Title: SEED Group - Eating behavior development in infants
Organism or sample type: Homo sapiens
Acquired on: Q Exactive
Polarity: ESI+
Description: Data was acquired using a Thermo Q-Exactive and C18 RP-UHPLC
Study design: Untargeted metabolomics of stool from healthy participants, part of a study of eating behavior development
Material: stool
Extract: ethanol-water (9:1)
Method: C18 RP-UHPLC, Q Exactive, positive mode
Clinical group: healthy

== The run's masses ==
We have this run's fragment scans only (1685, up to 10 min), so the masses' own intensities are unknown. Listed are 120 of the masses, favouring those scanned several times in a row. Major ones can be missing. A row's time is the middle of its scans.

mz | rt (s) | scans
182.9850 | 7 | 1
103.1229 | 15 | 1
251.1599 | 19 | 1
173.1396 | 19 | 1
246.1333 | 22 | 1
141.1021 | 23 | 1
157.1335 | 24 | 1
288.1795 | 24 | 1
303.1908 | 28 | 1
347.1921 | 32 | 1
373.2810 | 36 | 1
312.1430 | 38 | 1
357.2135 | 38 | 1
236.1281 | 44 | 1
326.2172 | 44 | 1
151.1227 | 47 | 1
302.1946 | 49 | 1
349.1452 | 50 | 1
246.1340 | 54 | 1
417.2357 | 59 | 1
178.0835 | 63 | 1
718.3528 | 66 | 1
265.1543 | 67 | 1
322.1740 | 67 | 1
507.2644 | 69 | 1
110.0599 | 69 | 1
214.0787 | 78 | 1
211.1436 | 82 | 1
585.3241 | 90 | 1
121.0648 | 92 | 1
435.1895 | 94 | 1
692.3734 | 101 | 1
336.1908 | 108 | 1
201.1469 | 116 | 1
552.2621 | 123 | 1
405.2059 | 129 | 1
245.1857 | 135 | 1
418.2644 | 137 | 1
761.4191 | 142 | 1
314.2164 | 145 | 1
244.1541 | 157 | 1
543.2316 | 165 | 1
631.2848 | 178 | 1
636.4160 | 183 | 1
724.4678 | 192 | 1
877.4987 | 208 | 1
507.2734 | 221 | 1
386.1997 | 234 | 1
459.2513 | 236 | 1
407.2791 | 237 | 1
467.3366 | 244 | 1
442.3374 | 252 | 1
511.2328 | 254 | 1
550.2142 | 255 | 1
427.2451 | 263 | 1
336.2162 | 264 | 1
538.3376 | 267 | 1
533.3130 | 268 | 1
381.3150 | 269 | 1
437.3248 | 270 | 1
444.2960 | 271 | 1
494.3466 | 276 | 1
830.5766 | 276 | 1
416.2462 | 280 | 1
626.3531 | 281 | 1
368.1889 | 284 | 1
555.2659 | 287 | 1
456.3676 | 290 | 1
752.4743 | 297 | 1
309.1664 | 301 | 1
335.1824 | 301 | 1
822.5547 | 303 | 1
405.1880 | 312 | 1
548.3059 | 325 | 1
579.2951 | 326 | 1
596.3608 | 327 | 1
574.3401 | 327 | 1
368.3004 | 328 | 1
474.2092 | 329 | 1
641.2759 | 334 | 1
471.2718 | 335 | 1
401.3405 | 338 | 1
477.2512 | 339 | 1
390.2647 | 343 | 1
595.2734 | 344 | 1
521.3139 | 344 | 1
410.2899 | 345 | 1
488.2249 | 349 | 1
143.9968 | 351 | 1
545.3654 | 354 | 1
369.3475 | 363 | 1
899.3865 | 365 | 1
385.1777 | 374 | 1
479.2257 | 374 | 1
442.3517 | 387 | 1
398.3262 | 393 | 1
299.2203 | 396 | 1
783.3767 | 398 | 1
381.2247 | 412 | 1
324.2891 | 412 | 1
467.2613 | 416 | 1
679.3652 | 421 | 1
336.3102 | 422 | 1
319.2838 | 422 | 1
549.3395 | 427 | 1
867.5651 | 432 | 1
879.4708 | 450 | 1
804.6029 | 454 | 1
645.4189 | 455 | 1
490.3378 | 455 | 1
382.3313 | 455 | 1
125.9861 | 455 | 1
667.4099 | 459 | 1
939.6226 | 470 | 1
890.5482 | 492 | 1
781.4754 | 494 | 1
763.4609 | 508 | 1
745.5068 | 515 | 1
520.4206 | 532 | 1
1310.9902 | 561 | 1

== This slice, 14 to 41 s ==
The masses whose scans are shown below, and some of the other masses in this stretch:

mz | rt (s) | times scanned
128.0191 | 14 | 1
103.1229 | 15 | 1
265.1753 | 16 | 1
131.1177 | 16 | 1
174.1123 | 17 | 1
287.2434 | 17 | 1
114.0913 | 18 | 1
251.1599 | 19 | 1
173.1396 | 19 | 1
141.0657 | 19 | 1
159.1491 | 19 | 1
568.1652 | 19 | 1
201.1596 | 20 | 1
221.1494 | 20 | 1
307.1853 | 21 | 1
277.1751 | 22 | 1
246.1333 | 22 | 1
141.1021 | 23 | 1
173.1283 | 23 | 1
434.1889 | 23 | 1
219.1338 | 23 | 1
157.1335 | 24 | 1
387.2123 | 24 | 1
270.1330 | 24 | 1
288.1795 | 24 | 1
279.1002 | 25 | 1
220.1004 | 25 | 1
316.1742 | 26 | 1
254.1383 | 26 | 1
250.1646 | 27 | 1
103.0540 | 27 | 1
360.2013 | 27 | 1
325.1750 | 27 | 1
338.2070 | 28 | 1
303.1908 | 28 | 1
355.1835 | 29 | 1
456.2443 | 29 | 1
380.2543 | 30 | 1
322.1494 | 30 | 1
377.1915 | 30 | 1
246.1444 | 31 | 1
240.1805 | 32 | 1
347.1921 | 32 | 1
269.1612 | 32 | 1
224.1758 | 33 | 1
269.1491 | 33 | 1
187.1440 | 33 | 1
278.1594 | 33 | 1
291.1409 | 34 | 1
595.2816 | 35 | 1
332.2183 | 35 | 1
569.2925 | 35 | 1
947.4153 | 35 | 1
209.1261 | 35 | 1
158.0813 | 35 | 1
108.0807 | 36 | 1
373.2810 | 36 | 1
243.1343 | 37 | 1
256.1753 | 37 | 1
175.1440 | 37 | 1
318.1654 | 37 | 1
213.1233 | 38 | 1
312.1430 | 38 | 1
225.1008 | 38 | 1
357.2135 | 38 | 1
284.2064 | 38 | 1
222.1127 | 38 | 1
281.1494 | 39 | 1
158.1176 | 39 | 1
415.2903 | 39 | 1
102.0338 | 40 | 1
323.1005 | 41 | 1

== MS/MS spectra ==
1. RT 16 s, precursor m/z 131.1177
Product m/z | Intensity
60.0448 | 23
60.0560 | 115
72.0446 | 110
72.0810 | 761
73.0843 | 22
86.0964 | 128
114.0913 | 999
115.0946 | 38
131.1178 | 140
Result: Ion formula C6H15N2O+; adduct and structure open. Likely class: Carboximidic acids and derivatives. May be an in-source fragment.
Peak assignments: m/z 72.0446 C3H6NO+ (C3H9N lost); m/z 72.0810 C4H10N+ (C2H5NO lost); m/z 86.0964 C5H12N+ (CH3NO lost); m/z 114.0913 C6H12NO+ (NH3 lost); m/z 131.1178 C6H15N2O+ precursor

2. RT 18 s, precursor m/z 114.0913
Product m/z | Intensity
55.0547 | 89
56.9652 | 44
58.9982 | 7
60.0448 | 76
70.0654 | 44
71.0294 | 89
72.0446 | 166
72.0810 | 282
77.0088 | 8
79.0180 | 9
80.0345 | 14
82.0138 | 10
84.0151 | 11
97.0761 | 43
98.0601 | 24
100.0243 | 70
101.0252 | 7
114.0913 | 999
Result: Ion formula C6H12NO+; adduct and structure open.
Peak assignments: m/z 55.0547 C4H7+ (C2H5NO lost); m/z 60.0448 C2H6NO+ (C4H6 lost); m/z 70.0654 C4H8N+ (C2H4O lost); m/z 72.0446 C3H6NO+ (C3H6 lost); m/z 72.0810 C4H10N+ (C2H2O lost); m/z 98.0601 C5H8NO+ (CH4 lost); m/z 114.0913 C6H12NO+ precursor

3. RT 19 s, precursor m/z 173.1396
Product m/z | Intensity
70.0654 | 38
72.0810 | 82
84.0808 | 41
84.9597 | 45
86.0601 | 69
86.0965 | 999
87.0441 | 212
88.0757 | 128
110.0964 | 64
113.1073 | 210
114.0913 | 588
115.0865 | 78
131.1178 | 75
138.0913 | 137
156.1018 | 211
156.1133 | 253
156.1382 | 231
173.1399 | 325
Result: C7H17N4O+; most likely C7H16N4O as [M+H]+. No structure assigned. Likely class: Carboxylic acids and derivatives.
Peak assignments: m/z 72.0810 C4H10N+; m/z 84.0808 C5H10N+ (C2H7N3O lost); m/z 86.0601 C4H8NO+ (C3H9N3 lost); m/z 86.0965 C5H12N+ (C2H5N3O lost); m/z 88.0757 C4H10NO+ (C3H7N3 lost); m/z 113.1073 C6H13N2+ (CH4N2O lost); m/z 114.0913 C6H12NO+ (CH5N3 lost); m/z 115.0865 C5H11N2O+ (C2H6N2 lost); m/z 131.1178 C6H15N2O+ (CH2N2 lost); m/z 156.1133 C7H14N3O+ (NH3 lost); m/z 173.1399 C7H17N4O+ precursor
Possible structures for C7H16N4O [M+H]+ (probability): Acetylagmatine, CC(=O)NCCCCNC(=N)N, p=26%; none of these, p=74%

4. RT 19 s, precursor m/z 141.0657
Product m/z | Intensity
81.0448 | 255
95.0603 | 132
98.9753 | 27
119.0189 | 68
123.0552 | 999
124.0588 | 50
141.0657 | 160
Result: Ion formula C6H9N2O2+; adduct and structure open. Likely class: Azoles. May be an in-source fragment.
Peak assignments: m/z 81.0448 C4H5N2+ (C2H4O2 lost); m/z 95.0603 C5H7N2+ (CH2O2 lost); m/z 123.0552 C6H7N2O+ (H2O lost); m/z 141.0657 C6H9N2O2+ precursor

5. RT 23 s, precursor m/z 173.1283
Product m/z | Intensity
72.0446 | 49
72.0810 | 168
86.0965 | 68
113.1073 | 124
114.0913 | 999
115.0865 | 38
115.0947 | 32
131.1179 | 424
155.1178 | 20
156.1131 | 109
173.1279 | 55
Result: Ion formula C8H17N2O2+; adduct and structure open. Likely class: Carboxylic acids and derivatives.
Peak assignments: m/z 72.0446 C3H6NO+; m/z 72.0810 C4H10N+; m/z 86.0965 C5H12N+ (C3H5NO2 lost); m/z 113.1073 C6H13N2+ (C2H4O2 lost); m/z 114.0913 C6H12NO+ (C2H5NO lost); m/z 131.1179 C6H15N2O+ (C2H2O lost); m/z 173.1279 C8H17N2O2+ precursor

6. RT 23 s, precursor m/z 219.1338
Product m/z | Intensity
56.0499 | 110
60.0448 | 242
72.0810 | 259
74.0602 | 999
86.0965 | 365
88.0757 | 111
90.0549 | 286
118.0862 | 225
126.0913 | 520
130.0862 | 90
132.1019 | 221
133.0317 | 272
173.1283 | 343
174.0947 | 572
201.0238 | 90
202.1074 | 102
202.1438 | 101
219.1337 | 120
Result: C9H19N2O4+; most likely C9H18N2O4 as [M+H]+. No structure assigned. Likely class: Carboxylic acids and derivatives.
Peak assignments: m/z 56.0499 C3H6N+; m/z 60.0448 C2H6NO+; m/z 72.0810 C4H10N+; m/z 74.0602 C3H8NO+; m/z 86.0965 C5H12N+; m/z 88.0757 C4H10NO+; m/z 90.0549 C3H8NO2+; m/z 118.0862 C5H12NO2+; m/z 126.0913 C7H12NO+ (C2H7NO3 lost); m/z 130.0862 C6H12NO2+ (C3H7NO2 lost); m/z 132.1019 C6H14NO2+ (C3H5NO2 lost); m/z 173.1283 C8H17N2O2+ (CH2O2 lost); m/z 202.1074 C9H16NO4+ (NH3 lost); m/z 219.1337 C9H19N2O4+ precursor

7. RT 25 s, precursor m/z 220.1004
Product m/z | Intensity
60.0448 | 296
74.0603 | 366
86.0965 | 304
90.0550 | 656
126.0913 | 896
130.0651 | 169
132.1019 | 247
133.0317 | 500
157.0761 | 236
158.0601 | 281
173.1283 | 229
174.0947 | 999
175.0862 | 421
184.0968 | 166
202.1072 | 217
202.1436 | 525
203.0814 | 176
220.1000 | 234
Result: C9H18NO3S+; most likely C9H17NO3S as [M+H]+. No structure assigned. Likely class: Carboxylic acids and derivatives.
Peak assignments: m/z 60.0448 C2H6NO+; m/z 74.0603 C3H8NO+; m/z 86.0965 C5H12N+; m/z 90.0550 C3H8NO2+; m/z 126.0913 C7H12NO+ (C2H6O2S lost); m/z 130.0651 C9H8N+; m/z 132.1019 C6H14NO2+ (C3H4OS lost); m/z 133.0317 C5H9O2S+ (C4H9NO lost); m/z 174.0947 C8H16NOS+ (CH2O2 lost); m/z 184.0968 C9H14NO3+; m/z 220.1000 C9H18NO3S+ precursor
Possible structures for C9H17NO3S [M+H]+ (probability): CSCCC(NC(C)C(C)=O)C(=O)O (in silico), p=10%; 2-(2-methylpropanoylamino)-4-methylsulfanylbutanoic acid, CSCCC(NC(=O)C(C)C)C(=O)O (in silico), p=3%; none of these, p=87%

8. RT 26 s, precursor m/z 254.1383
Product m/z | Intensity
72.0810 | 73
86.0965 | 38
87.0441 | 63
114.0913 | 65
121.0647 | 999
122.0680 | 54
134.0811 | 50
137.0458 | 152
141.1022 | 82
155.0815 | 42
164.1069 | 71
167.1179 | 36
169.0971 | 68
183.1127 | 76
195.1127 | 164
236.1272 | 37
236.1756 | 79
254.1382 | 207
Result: Ion formula C13H20NO4+; adduct and structure open.
Peak assignments: m/z 72.0810 C4H10N+; m/z 87.0441 C4H7O2+; m/z 114.0913 C6H12NO+; m/z 121.0647 C8H9O+; m/z 134.0811 C5H12NO3+; m/z 164.1069 C10H14NO+ (C3H6O3 lost); m/z 254.1382 C13H20NO4+ precursor

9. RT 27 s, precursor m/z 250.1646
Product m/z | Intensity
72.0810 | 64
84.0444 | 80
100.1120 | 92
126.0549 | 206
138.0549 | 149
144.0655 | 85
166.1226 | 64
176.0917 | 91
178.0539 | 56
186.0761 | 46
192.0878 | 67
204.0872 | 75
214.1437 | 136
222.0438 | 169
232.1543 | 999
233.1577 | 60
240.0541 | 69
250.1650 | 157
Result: Ion formula C11H24NO5+; adduct and structure open. This ion alone may not settle the call.
Peak assignments: m/z 72.0810 C4H10N+; m/z 84.0444 C4H6NO+; m/z 100.1120 C6H14N+; m/z 126.0549 C6H8NO2+; m/z 166.1226 C10H16NO+; m/z 176.0917 C7H14NO4+ (C4H10O lost); m/z 214.1437 C11H20NO3+ (2 H2O lost); m/z 232.1543 C11H22NO4+ (H2O lost); m/z 250.1650 C11H24NO5+ precursor

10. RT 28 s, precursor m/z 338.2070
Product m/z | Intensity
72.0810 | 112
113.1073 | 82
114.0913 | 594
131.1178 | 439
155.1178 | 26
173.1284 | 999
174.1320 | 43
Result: C17H28N3O4+ fits the precursor's mass; [M+H]+ of C17H27N3O4. Structure not assigned.
Peak assignments: m/z 72.0810 C4H10N+; m/z 113.1073 C6H13N2+; m/z 114.0913 C6H12NO+; m/z 131.1178 C6H15N2O+; m/z 173.1284 C8H17N2O2+

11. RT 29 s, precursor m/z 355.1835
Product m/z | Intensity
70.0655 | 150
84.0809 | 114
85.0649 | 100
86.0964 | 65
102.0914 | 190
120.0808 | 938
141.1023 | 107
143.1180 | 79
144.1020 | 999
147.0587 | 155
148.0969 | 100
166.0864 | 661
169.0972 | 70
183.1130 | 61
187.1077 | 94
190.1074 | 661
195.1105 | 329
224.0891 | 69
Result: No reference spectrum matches. No formula scored well. Small ions: 169.0972 C8H13N2O2+, 148.0969 C6H14NO3+, 144.1020 C7H14NO2+, 143.1180 C7H15N2O+, 141.1023 C7H13N2O+, 120.0808 C8H10N+, 102.0914 C5H12NO+, 86.0964 C5H12N+, 85.0649 C5H9O+, 84.0809 C5H10N+, 70.0655 C4H8N+. Commonly read as 120.0808 (phenylalanine immonium), 70.0655 (proline immonium), though other structures fit.

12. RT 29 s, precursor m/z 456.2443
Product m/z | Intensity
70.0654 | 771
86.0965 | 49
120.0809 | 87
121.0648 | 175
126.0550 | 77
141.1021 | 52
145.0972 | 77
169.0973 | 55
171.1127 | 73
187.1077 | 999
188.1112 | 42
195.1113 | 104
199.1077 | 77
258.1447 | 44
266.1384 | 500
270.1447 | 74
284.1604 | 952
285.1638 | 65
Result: Tentative composition C20H34N5O7+.
Peak assignments: m/z 70.0654 C4H8N+; m/z 86.0965 C5H12N+; m/z 120.0809 C8H10N+; m/z 121.0648 C8H9O+; m/z 126.0550 C6H8NO2+; m/z 141.1021 C7H13N2O+; m/z 145.0972 C6H13N2O2+; m/z 169.0973 C8H13N2O2+; m/z 171.1127 C8H15N2O2+; m/z 187.1077 C8H15N2O3+; m/z 195.1113 C8H13N5O+•; m/z 199.1077 C9H15N2O3+; m/z 258.1447 C11H20N3O4+; m/z 266.1384 C14H20NO4+; m/z 270.1447 C12H20N3O4+; m/z 284.1604 C13H22N3O4+
Possible structures for C20H33N5O7 [M+H]+ (probability): CC(NC(=O)C1CCCN1C(=O)C1CCCN1C(=O)C(C)NC(=O)C(N)C(C)O)C(=O)O, p=22%; CC(N)C(=O)NC(C(=O)N1CCCC1C(=O)NC(C)C(=O)N1CCCC1C(=O)O)C(C)O, p=10%; none of these, p=68%

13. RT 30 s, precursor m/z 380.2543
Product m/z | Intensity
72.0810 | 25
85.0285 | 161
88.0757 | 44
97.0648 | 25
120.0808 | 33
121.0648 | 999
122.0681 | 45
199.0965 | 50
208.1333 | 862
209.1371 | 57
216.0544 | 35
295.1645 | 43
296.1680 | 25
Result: Tentative composition C20H34N3O4+.
Peak assignments: m/z 85.0285 C4H5O2+; m/z 88.0757 C4H10NO+; m/z 121.0648 C8H9O+; m/z 199.0965 C10H15O4+; m/z 208.1333 C12H18NO2+; m/z 295.1645 C15H23N2O4+ (C5H11N lost)

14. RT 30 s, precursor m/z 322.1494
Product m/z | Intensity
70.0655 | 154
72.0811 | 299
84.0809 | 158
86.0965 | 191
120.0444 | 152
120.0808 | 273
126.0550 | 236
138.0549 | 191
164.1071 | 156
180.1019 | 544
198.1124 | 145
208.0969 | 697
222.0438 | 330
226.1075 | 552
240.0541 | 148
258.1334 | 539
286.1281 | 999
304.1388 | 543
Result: C13H24NO8+; most likely C13H23NO8 as [M+H]+. No structure assigned. Likely class: Carboxylic acids and derivatives.
Peak assignments: m/z 70.0655 C4H8N+; m/z 72.0811 C4H10N+; m/z 84.0809 C5H10N+; m/z 86.0965 C5H12N+; m/z 120.0444 C7H6NO+; m/z 120.0808 C8H10N+; m/z 126.0550 C6H8NO2+; m/z 138.0549 C7H8NO2+; m/z 164.1071 C10H14NO+; m/z 180.1019 C10H14NO2+; m/z 198.1124 C10H16NO3+; m/z 208.0969 C11H14NO3+; m/z 226.1075 C11H16NO4+; m/z 258.1334 C12H20NO5+ (CH2O2 + H2O lost); m/z 286.1281 C13H20NO6+ (2 H2O lost); m/z 304.1388 C13H22NO7+ (H2O lost)

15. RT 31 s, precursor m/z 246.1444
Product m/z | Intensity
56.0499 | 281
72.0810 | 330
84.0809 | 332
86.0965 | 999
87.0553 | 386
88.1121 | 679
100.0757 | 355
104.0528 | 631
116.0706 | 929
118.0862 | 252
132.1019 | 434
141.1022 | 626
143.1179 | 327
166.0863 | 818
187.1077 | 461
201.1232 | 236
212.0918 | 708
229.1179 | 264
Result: Ion formula C10H20N3O4+; adduct and structure open. Likely class: Carboxylic acids and derivatives.
Peak assignments: m/z 56.0499 C3H6N+; m/z 72.0810 C4H10N+; m/z 84.0809 C5H10N+; m/z 86.0965 C5H12N+; m/z 87.0553 C3H7N2O+; m/z 88.1121 C5H14N+; m/z 100.0757 C5H10NO+; m/z 116.0706 C5H10NO2+; m/z 118.0862 C5H12NO2+; m/z 132.1019 C6H14NO2+; m/z 141.1022 C7H13N2O+; m/z 143.1179 C7H15N2O+; m/z 166.0863 C9H12NO2+; m/z 187.1077 C8H15N2O3+ (C2H5NO lost); m/z 201.1232 C9H17N2O3+ (CH3NO lost); m/z 229.1179 C10H17N2O4+ (NH3 lost)

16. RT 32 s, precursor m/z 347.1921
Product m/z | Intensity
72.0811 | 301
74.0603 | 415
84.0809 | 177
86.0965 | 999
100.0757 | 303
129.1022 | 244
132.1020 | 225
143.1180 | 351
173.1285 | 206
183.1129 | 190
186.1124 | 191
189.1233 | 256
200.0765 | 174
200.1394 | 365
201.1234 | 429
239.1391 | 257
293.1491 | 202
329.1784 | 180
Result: C14H27N4O6+; most likely C14H26N4O6 as [M+H]+. No structure assigned.
Peak assignments: m/z 72.0811 C4H10N+; m/z 74.0603 C3H8NO+; m/z 84.0809 C5H10N+; m/z 86.0965 C5H12N+; m/z 100.0757 C5H10NO+; m/z 129.1022 C6H13N2O+; m/z 132.1020 C6H14NO2+; m/z 143.1180 C7H15N2O+; m/z 173.1285 C8H17N2O2+; m/z 183.1129 C9H15N2O2+; m/z 186.1124 C9H16NO3+; m/z 189.1233 C8H17N2O3+; m/z 200.1394 C9H18N3O2+; m/z 201.1234 C9H17N2O3+; m/z 239.1391 C12H19N2O3+

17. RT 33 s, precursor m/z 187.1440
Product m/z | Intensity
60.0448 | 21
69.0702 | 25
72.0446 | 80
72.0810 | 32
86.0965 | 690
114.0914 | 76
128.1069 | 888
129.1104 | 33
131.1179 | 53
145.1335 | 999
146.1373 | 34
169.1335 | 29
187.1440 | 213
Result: Level 2: N-(5-acetamidopentyl)acetamide | C9H18N2O2 | [M+H]+ | CC(=O)NCCCCCNC(C)=O. Belongs to Carboxylic acids and derivatives.
Peak assignments: m/z 60.0448 C2H6NO+; m/z 69.0702 C5H9+; m/z 72.0446 C3H6NO+; m/z 72.0810 C4H10N+; m/z 86.0965 C5H12N+; m/z 114.0914 C6H12NO+ from *CCCCNC(C)=O; m/z 128.1069 C7H14NO+ from *CCCCCNC(C)=O; m/z 131.1179 C6H15N2O+ (C3H4O lost); m/z 145.1335 C7H17N2O+ (C2H2O lost); m/z 169.1335 C9H17N2O+ (H2O lost); m/z 187.1440 C9H19N2O2+ precursor

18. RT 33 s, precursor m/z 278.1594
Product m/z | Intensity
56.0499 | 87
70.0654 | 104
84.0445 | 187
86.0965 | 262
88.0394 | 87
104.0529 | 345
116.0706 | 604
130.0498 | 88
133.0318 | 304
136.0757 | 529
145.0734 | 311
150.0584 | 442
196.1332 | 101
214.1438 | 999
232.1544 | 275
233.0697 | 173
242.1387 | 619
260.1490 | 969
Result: C12H24NO6+; most likely C12H23NO6 as [M+H]+. No structure assigned.
Peak assignments: m/z 56.0499 C3H6N+; m/z 70.0654 C4H8N+; m/z 84.0445 C4H6NO+; m/z 86.0965 C5H12N+; m/z 88.0394 C3H6NO2+; m/z 116.0706 C5H10NO2+; m/z 130.0498 C5H8NO3+; m/z 136.0757 C8H10NO+; m/z 196.1332 C11H18NO2+; m/z 214.1438 C11H20NO3+ (CH2O2 + H2O lost); m/z 232.1544 C11H22NO4+ (CH2O2 lost); m/z 242.1387 C12H20NO4+ (2 H2O lost); m/z 260.1490 C12H22NO5+ (H2O lost)

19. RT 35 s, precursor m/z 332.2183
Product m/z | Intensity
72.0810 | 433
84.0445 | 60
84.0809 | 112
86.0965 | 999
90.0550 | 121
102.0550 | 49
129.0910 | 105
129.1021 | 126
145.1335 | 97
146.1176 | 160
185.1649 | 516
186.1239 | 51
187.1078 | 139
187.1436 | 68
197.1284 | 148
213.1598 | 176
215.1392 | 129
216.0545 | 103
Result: C15H30N3O5+; most likely C15H29N3O5 as [M+H]+. No structure assigned.
Peak assignments: m/z 72.0810 C4H10N+; m/z 84.0445 C4H6NO+; m/z 84.0809 C5H10N+; m/z 86.0965 C5H12N+; m/z 90.0550 C3H8NO2+; m/z 102.0550 C4H8NO2+; m/z 129.0910 C7H13O2+; m/z 129.1021 C6H13N2O+; m/z 145.1335 C7H17N2O+; m/z 146.1176 C7H16NO2+; m/z 185.1649 C10H21N2O+; m/z 186.1239 C8H16N3O2+; m/z 187.1078 C8H15N2O3+; m/z 187.1436 C9H19N2O2+; m/z 197.1284 C10H17N2O2+; m/z 213.1598 C11H21N2O2+; m/z 215.1392 C10H19N2O3+
Possible structures for C15H29N3O5 [M+H]+ (probability): Leu-Val-Thr, CC(C)CC(N)C(=O)NC(C(=O)NC(C(=O)O)C(C)O)C(C)C, p=8%; Ile-Val-Thr, CCC(C)C(N)C(=O)NC(C(=O)NC(C(=O)O)C(C)O)C(C)C, p=3%; none of these, p=89%

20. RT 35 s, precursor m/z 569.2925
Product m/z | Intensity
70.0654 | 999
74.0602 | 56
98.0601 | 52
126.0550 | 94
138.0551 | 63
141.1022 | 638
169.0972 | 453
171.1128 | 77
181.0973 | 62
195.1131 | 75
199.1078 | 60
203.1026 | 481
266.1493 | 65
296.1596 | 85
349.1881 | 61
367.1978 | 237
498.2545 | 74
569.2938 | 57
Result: C25H41N6O9+; most likely C25H40N6O9 as [M+H]+. No structure assigned. Likely class: Polypeptides.
Peak assignments: m/z 70.0654 C4H8N+; m/z 74.0602 C3H8NO+; m/z 98.0601 C5H8NO+; m/z 126.0550 C6H8NO2+; m/z 138.0551 C7H8NO2+; m/z 141.1022 C7H13N2O+; m/z 169.0972 C8H13N2O2+; m/z 171.1128 C8H15N2O2+; m/z 181.0973 C9H13N2O2+; m/z 195.1131 C10H15N2O2+; m/z 199.1078 C9H15N2O3+; m/z 203.1026 C8H15N2O4+; m/z 266.1493 C13H20N3O3+; m/z 296.1596 C14H22N3O4+; m/z 367.1978 C17H27N4O5+; m/z 498.2545 C22H36N5O8+ (C3H5NO lost); m/z 569.2938 C25H41N6O9+ precursor
Possible structures for C25H40N6O9 [M+H]+ (probability): CC(N)C(=O)N1CCCC1C(=O)N1CCCC1C(=O)NC(C(=O)N1CCCC1C(=O)NC(CO)C(=O)O)C(C)O (in silico), p=17%; none of these, p=83%

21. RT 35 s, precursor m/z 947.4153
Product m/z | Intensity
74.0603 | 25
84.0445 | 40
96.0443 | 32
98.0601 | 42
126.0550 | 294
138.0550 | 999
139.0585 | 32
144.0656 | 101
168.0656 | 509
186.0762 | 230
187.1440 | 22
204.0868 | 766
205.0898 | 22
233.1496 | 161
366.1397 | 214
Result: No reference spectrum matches. No formula scored well. Small ions: 168.0656 C8H10NO3+, 144.0656 C6H10NO3+, 138.0550 C7H8NO2+, 126.0550 C6H8NO2+.

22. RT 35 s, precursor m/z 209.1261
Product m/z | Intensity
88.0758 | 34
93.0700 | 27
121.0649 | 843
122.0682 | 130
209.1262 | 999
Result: Elutes with scan 17, and the two masses fit one molecule, C9H18N2O2, as [M+H]+ there and [M+Na]+ here. N-(5-acetamidopentyl)acetamide, CC(=O)NCCCCCNC(C)=O; C9H18N2O2, [M+Na]+. No standard was run. Likely class: Carboxylic acids and derivatives. This ion alone may not settle the call.
Peak assignments: m/z 88.0758 C4H10NO+ from *CCNC(C)=O; m/z 121.0649 C8H9O+; m/z 209.1262 C9H18N2NaO2+ precursor

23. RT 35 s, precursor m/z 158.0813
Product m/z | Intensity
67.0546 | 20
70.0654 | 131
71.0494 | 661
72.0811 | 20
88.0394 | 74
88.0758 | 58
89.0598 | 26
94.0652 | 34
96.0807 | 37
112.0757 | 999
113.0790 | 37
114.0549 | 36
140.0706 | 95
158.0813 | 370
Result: C7H12NO3+; most likely C7H11NO3 as [M+H]+. No structure assigned.
Peak assignments: m/z 70.0654 C4H8N+ (C3H4O3 lost); m/z 71.0494 C4H7O+ (C3H5NO2 lost); m/z 88.0394 C3H6NO2+ (C4H6O lost); m/z 88.0758 C4H10NO+ (C3H2O2 lost); m/z 112.0757 C6H10NO+ (CH2O2 lost); m/z 140.0706 C7H10NO2+ (H2O lost); m/z 158.0813 C7H12NO3+ precursor

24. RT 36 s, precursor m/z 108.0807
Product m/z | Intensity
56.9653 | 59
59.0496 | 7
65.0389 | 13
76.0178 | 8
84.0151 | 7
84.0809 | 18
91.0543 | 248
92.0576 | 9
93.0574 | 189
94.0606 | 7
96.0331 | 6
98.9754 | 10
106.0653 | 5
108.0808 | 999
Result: C7H10N+; most likely C7H9N as [M+H]+. No structure assigned. Likely class: Benzene and substituted derivatives.
Peak assignments: m/z 65.0389 C5H5+ (C2H5N lost); m/z 91.0543 C7H7+ (NH3 lost); m/z 93.0574 C6H7N+•; m/z 108.0808 C7H10N+ precursor
Possible structures for C7H9N [M+H]+ (probability): 4-Methylaniline, Cc1ccc(N)cc1, p=19%; o-Toluidine, Cc1ccccc1N, p=15%; none of these, p=66%

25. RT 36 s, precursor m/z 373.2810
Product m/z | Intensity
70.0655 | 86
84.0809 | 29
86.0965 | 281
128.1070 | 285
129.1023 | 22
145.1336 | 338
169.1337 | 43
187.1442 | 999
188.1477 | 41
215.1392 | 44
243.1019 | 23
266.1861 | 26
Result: Appears at about the same time as scan 17, and together they fit one molecule, C9H18N2O2, as [M+H]+ there and [2M+H]+ here. The ion is then C18H37N4O4+.
Peak assignments: m/z 70.0655 C4H8N+; m/z 86.0965 C5H12N+; m/z 128.1070 C7H14NO+; m/z 145.1336 C7H17N2O+; m/z 169.1337 C9H17N2O+; m/z 187.1442 C9H19N2O2+; m/z 215.1392 C10H19N2O3+

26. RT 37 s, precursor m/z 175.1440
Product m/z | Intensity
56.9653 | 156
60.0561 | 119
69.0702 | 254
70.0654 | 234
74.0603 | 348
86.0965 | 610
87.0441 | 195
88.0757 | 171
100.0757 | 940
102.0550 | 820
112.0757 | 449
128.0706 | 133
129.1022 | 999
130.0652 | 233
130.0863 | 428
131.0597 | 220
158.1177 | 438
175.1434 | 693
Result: Ion formula C8H19N2O2+; adduct and structure open.
Peak assignments: m/z 69.0702 C5H9+; m/z 70.0654 C4H8N+; m/z 74.0603 C3H8NO+; m/z 86.0965 C5H12N+ (C3H7NO2 lost); m/z 87.0441 C4H7O2+ (C4H12N2 lost); m/z 88.0757 C4H10NO+ (C4H9NO lost); m/z 100.0757 C5H10NO+ (C3H9NO lost); m/z 102.0550 C4H8NO2+ (C4H11N lost); m/z 112.0757 C6H10NO+; m/z 129.1022 C6H13N2O+ (C2H6O lost); m/z 130.0863 C6H12NO2+ (C2H7N lost); m/z 158.1177 C8H16NO2+ (NH3 lost); m/z 175.1434 C8H19N2O2+ precursor

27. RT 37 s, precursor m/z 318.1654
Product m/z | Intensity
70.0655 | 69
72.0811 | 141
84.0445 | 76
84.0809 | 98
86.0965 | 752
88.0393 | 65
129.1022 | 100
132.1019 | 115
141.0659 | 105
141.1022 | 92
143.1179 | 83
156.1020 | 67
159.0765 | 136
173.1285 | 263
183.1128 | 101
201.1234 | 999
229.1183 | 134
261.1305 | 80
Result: C13H24N3O6+; most likely C13H23N3O6 as [M+H]+. No structure assigned. Likely class: Polypeptides.
Peak assignments: m/z 70.0655 C4H8N+; m/z 72.0811 C4H10N+; m/z 84.0445 C4H6NO+; m/z 84.0809 C5H10N+; m/z 86.0965 C5H12N+; m/z 88.0393 C3H6NO2+; m/z 129.1022 C6H13N2O+; m/z 132.1019 C6H14NO2+; m/z 141.0659 C6H9N2O2+; m/z 141.1022 C7H13N2O+; m/z 143.1179 C7H15N2O+; m/z 156.1020 C8H14NO2+; m/z 159.0765 C6H11N2O3+; m/z 173.1285 C8H17N2O2+; m/z 183.1128 C9H15N2O2+; m/z 201.1234 C9H17N2O3+; m/z 229.1183 C10H17N2O4+ (C3H7NO2 lost)
Possible structures for C13H23N3O6 [M+H]+ (probability): Asp-Leu-Ala, CC(C)CC(NC(=O)C(N)CC(=O)O)C(=O)NC(C)C(=O)O, p=12%; Asp-Ile-Ala, CCC(C)C(NC(=O)C(N)CC(=O)O)C(=O)NC(C)C(=O)O, p=7%; none of these, p=81%

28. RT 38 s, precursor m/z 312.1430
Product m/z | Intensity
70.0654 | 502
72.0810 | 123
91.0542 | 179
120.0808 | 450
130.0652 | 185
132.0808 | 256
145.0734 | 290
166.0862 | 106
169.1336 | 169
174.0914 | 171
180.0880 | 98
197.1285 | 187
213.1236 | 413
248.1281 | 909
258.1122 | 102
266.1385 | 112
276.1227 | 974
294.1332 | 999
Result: C15H22NO6+; most likely C15H21NO6 as [M+H]+. No structure assigned.
Peak assignments: m/z 70.0654 C4H8N+; m/z 72.0810 C4H10N+; m/z 91.0542 C7H7+; m/z 120.0808 C8H10N+; m/z 130.0652 C9H8N+; m/z 132.0808 C9H10N+; m/z 166.0862 C9H12NO2+; m/z 174.0914 C11H12NO+; m/z 248.1281 C14H18NO3+ (CH2O2 + H2O lost); m/z 258.1122 C15H16NO3+ (3 H2O lost); m/z 266.1385 C14H20NO4+ (CH2O2 lost); m/z 276.1227 C15H18NO4+ (2 H2O lost); m/z 294.1332 C15H20NO5+ (H2O lost)
Possible structures for C15H21NO6 [M+H]+ (probability): CC1OC(O)(CNC(Cc2ccccc2)C(=O)O)C(O)C1O (in silico), p=13%; none of these, p=87%

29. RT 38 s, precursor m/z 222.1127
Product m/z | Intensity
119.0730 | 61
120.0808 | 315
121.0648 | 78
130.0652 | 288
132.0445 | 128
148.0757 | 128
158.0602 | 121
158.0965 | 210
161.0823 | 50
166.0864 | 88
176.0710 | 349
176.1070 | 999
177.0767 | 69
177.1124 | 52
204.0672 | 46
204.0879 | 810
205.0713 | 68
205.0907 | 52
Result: C12H16NO3+; most likely C12H15NO3 as [M+H]+. No structure assigned.
Peak assignments: m/z 120.0808 C8H10N+; m/z 121.0648 C8H9O+; m/z 130.0652 C9H8N+ (C3H8O3 lost); m/z 132.0445 C8H6NO+ (C4H10O2 lost); m/z 148.0757 C9H10NO+ (C3H6O2 lost); m/z 158.0602 C10H8NO+; m/z 158.0965 C11H12N+ (CH2O2 + H2O lost); m/z 166.0864 C9H12NO2+ (C3H4O lost); m/z 176.0710 C10H10NO2+ (C2H6O lost); m/z 176.1070 C11H14NO+ (CH2O2 lost)

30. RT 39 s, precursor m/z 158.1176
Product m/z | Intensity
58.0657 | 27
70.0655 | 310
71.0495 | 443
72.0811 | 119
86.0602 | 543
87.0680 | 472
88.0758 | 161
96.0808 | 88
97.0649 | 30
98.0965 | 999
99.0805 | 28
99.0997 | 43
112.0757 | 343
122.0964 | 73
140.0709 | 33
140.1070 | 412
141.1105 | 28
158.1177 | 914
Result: Ion formula C8H16NO2+; adduct and structure open.
Peak assignments: m/z 70.0655 C4H8N+ (C4H8O2 lost); m/z 71.0495 C4H7O+ (C4H9NO lost); m/z 72.0811 C4H10N+ (C4H6O2 lost); m/z 86.0602 C4H8NO+ (C4H8O lost); m/z 88.0758 C4H10NO+ (C4H6O lost); m/z 96.0808 C6H10N+ (C2H6O2 lost); m/z 98.0965 C6H12N+ (C2H4O2 lost); m/z 112.0757 C6H10NO+ (C2H6O lost); m/z 122.0964 C8H12N+ (2 H2O lost); m/z 140.1070 C8H14NO+ (H2O lost); m/z 158.1177 C8H16NO2+ precursor

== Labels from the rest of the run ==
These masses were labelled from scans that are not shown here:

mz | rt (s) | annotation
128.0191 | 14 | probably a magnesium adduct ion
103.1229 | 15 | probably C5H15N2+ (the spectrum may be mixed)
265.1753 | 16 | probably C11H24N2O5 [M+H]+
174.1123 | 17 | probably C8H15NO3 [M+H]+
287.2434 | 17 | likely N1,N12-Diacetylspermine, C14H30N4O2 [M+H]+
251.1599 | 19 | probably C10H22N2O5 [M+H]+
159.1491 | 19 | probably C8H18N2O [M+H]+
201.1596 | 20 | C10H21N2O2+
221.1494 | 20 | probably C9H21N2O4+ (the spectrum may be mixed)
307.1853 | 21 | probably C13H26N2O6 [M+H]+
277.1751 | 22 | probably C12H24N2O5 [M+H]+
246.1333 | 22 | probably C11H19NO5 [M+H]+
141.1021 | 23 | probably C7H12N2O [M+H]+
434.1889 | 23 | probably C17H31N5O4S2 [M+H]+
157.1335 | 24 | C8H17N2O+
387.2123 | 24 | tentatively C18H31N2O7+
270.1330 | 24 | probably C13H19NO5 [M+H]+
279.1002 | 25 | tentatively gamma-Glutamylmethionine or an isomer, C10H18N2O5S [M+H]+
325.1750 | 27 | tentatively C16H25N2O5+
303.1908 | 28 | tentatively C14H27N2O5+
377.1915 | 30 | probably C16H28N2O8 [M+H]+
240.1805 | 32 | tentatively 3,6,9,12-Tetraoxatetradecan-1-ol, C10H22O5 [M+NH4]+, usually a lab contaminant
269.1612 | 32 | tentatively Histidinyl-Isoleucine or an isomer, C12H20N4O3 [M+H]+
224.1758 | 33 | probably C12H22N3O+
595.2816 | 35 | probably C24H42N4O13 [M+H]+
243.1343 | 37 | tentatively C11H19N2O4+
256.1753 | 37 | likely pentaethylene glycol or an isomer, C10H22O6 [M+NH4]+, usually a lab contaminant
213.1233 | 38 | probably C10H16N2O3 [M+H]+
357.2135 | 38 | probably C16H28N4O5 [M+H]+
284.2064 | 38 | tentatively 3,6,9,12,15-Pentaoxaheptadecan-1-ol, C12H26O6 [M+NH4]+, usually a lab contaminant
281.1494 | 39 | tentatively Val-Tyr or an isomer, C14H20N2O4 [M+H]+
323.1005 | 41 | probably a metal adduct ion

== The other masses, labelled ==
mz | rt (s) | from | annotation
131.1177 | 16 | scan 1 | C6H15N2O+
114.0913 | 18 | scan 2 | C6H12NO+
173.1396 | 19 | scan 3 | probably C7H16N4O [M+H]+
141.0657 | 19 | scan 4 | C6H9N2O2+
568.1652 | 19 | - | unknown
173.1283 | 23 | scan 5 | C8H17N2O2+
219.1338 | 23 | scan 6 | probably C9H18N2O4 [M+H]+
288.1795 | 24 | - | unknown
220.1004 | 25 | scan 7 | probably C9H17NO3S [M+H]+
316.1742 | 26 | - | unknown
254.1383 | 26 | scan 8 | C13H20NO4+
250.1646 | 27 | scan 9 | probably C11H24NO5+
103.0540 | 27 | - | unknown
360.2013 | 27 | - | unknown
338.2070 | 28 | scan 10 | probably C17H27N3O4 [M+H]+
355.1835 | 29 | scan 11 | unknown
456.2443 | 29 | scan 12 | tentatively C20H34N5O7+
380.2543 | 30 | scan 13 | tentatively C20H34N3O4+
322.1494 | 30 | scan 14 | probably C13H23NO8 [M+H]+
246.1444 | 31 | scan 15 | C10H20N3O4+
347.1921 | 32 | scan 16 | probably C14H26N4O6 [M+H]+
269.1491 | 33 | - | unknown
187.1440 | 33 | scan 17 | putatively N-(5-acetamidopentyl)acetamide, C9H18N2O2 [M+H]+
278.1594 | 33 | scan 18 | probably C12H23NO6 [M+H]+
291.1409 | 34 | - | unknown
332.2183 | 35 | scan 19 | probably C15H29N3O5 [M+H]+
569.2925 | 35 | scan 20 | probably C25H40N6O9 [M+H]+
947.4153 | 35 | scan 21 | unknown
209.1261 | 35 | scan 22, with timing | probably [M+Na]+ of the molecule that gives 187.1440 (putatively N-(5-acetamidopentyl)acetamide)
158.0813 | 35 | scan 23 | probably C7H11NO3 [M+H]+
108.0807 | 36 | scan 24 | probably C7H9N [M+H]+
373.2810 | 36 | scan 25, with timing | probably [2M+H]+ of the molecule that gives 187.1440 (putatively N-(5-acetamidopentyl)acetamide)
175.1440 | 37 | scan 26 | C8H19N2O2+
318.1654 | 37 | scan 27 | probably C13H23N3O6 [M+H]+
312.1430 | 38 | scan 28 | probably C15H21NO6 [M+H]+
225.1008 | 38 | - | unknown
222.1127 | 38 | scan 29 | probably C12H15NO3 [M+H]+
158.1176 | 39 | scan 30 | C8H16NO2+
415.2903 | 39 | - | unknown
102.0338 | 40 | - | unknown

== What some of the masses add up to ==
- At 33 s, 3 masses probably come from one molecule, putatively N-(5-acetamidopentyl)acetamide (C9H18N2O2): 187.1440 [M+H]+, 209.1261 [M+Na]+ and 373.2810 [2M+H]+.